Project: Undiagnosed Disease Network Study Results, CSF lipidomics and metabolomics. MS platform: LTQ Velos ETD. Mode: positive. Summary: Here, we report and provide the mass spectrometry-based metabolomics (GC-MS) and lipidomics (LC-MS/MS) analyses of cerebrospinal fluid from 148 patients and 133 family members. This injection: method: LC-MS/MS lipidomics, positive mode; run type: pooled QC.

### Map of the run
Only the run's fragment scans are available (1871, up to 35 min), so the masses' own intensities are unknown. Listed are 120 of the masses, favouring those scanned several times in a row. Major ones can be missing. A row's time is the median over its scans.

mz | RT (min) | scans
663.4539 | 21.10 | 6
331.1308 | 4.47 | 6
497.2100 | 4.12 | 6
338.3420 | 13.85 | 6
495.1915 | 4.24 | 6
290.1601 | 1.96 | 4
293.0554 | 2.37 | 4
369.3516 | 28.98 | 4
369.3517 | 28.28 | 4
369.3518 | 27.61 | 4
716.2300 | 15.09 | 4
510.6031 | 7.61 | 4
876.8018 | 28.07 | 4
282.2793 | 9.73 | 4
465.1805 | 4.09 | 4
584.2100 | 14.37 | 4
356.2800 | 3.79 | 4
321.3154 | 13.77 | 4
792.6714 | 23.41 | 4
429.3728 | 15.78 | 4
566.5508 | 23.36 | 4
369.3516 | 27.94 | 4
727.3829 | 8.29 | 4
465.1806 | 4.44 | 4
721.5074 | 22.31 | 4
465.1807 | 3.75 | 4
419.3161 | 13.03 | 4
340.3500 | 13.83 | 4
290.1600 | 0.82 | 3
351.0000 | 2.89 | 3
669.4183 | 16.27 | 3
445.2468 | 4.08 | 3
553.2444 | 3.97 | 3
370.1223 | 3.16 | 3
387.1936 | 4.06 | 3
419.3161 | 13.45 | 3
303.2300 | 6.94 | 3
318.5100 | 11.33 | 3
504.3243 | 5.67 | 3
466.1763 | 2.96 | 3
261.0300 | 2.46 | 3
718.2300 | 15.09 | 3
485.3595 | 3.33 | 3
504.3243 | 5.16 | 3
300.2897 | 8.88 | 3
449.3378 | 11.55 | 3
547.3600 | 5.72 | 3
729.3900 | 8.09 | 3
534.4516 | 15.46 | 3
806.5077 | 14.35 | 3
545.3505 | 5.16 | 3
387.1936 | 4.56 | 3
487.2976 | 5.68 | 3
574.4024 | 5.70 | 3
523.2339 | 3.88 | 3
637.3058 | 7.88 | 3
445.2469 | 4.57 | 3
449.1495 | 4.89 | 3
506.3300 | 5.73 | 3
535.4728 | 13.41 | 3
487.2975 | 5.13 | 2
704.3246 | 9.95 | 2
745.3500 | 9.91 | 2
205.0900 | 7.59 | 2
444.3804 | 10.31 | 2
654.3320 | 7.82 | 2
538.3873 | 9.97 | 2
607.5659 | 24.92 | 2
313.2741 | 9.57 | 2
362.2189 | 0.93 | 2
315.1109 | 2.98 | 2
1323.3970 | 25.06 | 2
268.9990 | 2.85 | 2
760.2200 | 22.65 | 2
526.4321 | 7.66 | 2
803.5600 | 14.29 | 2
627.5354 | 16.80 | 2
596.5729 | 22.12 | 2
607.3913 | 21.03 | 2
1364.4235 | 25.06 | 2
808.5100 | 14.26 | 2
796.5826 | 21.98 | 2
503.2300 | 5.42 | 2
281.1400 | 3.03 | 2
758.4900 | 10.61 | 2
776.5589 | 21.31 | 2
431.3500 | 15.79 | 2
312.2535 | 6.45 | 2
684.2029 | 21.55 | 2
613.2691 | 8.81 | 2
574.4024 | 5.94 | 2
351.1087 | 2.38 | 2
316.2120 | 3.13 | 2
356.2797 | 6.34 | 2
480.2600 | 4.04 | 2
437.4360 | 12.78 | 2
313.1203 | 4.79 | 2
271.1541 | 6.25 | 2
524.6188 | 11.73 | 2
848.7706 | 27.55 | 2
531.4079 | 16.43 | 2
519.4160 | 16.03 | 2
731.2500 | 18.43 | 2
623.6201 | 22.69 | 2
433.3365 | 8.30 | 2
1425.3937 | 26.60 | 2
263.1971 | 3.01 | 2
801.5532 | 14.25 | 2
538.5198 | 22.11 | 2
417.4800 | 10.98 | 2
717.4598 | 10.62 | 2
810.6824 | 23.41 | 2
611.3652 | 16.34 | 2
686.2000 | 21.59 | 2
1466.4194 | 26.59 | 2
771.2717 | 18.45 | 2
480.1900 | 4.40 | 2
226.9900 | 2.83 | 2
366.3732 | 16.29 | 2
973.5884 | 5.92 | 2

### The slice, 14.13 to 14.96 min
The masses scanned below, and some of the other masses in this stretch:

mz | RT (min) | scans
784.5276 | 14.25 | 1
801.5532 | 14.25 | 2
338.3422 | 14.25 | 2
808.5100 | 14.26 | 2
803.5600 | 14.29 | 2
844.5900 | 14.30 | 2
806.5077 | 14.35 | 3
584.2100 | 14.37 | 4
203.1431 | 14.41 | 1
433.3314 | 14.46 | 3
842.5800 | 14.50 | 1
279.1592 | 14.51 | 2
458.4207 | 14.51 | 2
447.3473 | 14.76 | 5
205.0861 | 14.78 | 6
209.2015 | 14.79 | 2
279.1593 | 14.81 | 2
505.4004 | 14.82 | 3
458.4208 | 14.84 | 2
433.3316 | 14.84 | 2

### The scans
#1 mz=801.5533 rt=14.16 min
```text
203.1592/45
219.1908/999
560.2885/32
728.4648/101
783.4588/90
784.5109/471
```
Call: Best ion formula, uncertain: C48H73N4O6+. This scan alone may not settle the call. Much of the strong signal is not assigned to this ion.

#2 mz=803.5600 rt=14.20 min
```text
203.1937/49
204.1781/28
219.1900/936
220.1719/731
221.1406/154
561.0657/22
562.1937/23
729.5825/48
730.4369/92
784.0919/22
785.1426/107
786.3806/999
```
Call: Best ion formula, uncertain: C48H73N4O6+. What was isolated is the M+2 isotope of that ion.

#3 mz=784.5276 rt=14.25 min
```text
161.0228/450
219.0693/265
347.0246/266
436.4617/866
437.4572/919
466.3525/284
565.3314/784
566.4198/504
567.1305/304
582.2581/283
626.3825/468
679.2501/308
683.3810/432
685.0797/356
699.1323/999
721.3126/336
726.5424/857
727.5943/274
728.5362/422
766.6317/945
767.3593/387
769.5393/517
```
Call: Best ion formula, uncertain: C48H70N3O6+. Another ion of the same compound would help confirm this.

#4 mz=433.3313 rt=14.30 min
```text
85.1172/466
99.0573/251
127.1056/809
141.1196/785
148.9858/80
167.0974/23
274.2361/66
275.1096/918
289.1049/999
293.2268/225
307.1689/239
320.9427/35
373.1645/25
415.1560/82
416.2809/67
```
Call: Best ion formula, uncertain: C27H45O4+. This scan alone may not settle the call. Much of the strong signal is not assigned to this ion.

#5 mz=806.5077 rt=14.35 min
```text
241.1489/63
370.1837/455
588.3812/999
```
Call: C48H69N3NaO6+; most likely C48H69N3O6 as [M+Na]+. No structure assigned. (p = 0.75) Class: Benzene and substituted derivatives. This scan alone may not settle the call.

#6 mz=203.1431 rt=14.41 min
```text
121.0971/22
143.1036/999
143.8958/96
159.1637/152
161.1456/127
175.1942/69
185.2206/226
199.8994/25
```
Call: Best ion formula, uncertain: C14H19O+. This scan alone may not settle the call. Much of the strong signal is not assigned to this ion.

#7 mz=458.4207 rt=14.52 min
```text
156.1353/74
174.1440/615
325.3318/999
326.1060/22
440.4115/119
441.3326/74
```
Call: Best ion formula, uncertain: C27H56NO4+.

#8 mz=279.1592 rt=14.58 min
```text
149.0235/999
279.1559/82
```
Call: Tentatively Dibutyl phthalate, CCCCOC(=O)c1ccccc1C(=O)OCCCC or a related isomer (C16H22O4, [M+H]+). (p = 0.52). Class: Benzene and substituted derivatives.
Peaks:
- m/z 149.0235 C8H5O3+

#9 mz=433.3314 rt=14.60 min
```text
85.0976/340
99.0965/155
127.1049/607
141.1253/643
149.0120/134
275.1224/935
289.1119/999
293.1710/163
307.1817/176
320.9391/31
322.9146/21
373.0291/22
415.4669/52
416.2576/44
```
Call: Ion formula C27H45O4+; adduct and structure open. This scan alone may not settle the call. Much of the strong signal is not assigned to this ion.

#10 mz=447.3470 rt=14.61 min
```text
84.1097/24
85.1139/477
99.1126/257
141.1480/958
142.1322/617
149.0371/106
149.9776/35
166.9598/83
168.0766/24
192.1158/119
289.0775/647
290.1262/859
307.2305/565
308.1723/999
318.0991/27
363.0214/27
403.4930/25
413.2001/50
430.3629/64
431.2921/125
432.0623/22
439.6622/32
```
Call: Best ion formula, uncertain: C28H47O4+. Much of the strong signal is not assigned to this ion.

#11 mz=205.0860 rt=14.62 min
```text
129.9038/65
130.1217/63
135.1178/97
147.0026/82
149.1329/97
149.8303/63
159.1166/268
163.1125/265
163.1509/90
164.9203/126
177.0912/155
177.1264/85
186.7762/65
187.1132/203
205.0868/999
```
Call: Best ion formula, uncertain: C12H13O3+. This scan alone may not settle the call.

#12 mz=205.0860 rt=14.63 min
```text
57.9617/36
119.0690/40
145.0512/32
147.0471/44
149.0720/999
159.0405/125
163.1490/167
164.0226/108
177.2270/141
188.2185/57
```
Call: Ion formula C12H13O3+; adduct and structure open. This scan alone may not settle the call. Much of the strong signal is not assigned to this ion.

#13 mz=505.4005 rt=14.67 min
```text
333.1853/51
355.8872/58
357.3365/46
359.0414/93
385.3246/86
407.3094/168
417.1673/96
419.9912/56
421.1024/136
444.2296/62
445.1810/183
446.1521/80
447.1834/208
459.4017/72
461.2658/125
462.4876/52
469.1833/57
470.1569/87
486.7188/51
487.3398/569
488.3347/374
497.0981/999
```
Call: Best ion formula, uncertain: C30H53N2O4+. This scan alone may not settle the call. Much of the strong signal is not assigned to this ion.

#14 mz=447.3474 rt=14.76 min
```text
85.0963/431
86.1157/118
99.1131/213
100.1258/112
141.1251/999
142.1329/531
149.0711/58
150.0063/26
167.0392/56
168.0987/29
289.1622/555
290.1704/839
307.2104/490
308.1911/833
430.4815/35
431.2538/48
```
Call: Best ion formula, uncertain: C28H47O4+. This scan alone may not settle the call. Much of the strong signal is not assigned to this ion.

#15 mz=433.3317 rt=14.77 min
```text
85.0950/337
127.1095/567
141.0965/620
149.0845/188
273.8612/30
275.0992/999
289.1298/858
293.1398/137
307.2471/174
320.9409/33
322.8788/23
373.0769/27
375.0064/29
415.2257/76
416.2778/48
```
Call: Ion formula C27H45O4+; adduct and structure open. This scan alone may not settle the call. Much of the strong signal is not assigned to this ion.

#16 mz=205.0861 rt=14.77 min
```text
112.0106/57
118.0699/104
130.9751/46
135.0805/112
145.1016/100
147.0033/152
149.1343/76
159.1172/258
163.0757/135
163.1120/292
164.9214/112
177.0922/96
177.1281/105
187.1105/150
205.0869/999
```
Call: Best ion formula, uncertain: C12H13O3+. This scan alone may not settle the call.

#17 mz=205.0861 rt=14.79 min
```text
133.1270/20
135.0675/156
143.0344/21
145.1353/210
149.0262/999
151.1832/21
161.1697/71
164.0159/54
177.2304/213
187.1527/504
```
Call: Ion formula C12H13O3+; adduct and structure open. This scan alone may not settle the call. Much of the strong signal is not assigned to this ion.

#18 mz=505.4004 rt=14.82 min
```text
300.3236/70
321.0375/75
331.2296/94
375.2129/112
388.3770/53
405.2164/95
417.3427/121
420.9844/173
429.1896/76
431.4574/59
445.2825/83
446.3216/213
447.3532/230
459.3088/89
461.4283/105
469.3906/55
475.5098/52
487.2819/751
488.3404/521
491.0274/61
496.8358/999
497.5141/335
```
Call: Best ion formula, uncertain: C30H53N2O4+. This scan alone may not settle the call. Much of the strong signal is not assigned to this ion.

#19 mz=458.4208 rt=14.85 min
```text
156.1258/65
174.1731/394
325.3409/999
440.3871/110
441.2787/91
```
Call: Ion formula C27H56NO4+; adduct and structure open. This scan alone may not settle the call.

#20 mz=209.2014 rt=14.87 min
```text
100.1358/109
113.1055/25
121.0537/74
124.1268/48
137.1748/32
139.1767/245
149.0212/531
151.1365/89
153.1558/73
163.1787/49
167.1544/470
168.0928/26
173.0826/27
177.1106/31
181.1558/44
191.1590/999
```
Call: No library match. Formula: undetermined. Neutral losses: C3H6 to 167.1544. Small ions: 167.1544 C10H19N2+.

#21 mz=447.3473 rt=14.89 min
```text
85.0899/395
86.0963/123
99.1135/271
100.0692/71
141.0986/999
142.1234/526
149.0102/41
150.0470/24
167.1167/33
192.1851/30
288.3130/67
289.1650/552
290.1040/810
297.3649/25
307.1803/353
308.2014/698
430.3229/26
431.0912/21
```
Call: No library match. Formula: undetermined. Small ions: 142.1234 C8H16NO+, 86.0963 C5H12N+.

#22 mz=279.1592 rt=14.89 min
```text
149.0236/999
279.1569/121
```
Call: Tentatively Dibutyl phthalate, CCCCOC(=O)c1ccccc1C(=O)OCCCC or a related isomer (C16H22O4, [M+H]+). (p = 0.51). Class: Benzene and substituted derivatives.
Peaks:
- m/z 279.1569 C16H23O4+ (precursor)
- m/z 149.0236 C8H5O3+

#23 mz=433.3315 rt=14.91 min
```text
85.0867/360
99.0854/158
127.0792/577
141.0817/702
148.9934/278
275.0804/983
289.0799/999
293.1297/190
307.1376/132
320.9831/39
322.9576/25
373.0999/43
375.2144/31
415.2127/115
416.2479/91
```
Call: Ion formula C27H45O4+; adduct and structure open. This scan alone may not settle the call. Much of the strong signal is not assigned to this ion.

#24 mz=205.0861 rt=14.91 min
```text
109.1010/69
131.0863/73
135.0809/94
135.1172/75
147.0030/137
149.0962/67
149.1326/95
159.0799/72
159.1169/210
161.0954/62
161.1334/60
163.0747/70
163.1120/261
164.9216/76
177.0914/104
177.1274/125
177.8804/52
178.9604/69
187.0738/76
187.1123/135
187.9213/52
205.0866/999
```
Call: Best ion formula, uncertain: C12H13O3+. This scan alone may not settle the call.

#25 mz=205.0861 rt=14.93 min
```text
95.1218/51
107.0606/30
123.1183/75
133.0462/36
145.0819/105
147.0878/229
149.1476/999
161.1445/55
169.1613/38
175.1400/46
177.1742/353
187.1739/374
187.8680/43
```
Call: Ion formula C12H13O3+; adduct and structure open. This scan alone may not settle the call. Much of the strong signal is not assigned to this ion.

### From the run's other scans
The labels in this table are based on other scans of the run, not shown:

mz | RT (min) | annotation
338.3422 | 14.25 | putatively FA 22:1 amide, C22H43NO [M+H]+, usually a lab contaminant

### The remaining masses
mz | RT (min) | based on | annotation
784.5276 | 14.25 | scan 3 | tentatively C48H70N3O6+
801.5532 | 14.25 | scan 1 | tentatively C48H73N4O6+ (the spectrum may be mixed)
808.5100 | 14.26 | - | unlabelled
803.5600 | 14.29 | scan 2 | perhaps an isotope peak of C48H73N4O6+
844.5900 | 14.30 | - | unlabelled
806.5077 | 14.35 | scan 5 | probably C48H69N3O6 [M+Na]+
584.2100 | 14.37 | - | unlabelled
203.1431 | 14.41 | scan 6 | tentatively C14H19O+ (the spectrum may be mixed)
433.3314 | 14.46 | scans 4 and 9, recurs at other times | tentatively C27H45O4+ (the spectrum may be mixed) (perhaps background, or a peak's tail)
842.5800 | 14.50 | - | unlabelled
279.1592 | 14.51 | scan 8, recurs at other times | tentatively Dibutyl phthalate or an isomer, C16H22O4 [M+H]+, usually a lab contaminant (perhaps background, or a peak's tail)
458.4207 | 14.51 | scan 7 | tentatively C27H56NO4+
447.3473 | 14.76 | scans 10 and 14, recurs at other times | tentatively C28H47O4+ (the spectrum may be mixed) (perhaps background, or a peak's tail)
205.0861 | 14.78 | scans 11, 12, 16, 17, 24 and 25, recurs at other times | tentatively C12H13O3+ (perhaps background, or a peak's tail)
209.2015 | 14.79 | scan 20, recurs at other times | unlabelled (perhaps background, or a peak's tail)
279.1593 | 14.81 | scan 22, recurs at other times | tentatively Dibutyl phthalate or an isomer, C16H22O4 [M+H]+, usually a lab contaminant (perhaps background, or a peak's tail)
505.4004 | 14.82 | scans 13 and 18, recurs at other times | tentatively C30H53N2O4+ (the spectrum may be mixed) (perhaps background, or a peak's tail)
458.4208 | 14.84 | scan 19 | probably C27H56NO4+
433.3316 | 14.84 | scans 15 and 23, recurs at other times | probably C27H45O4+ (the spectrum may be mixed) (perhaps background, or a peak's tail)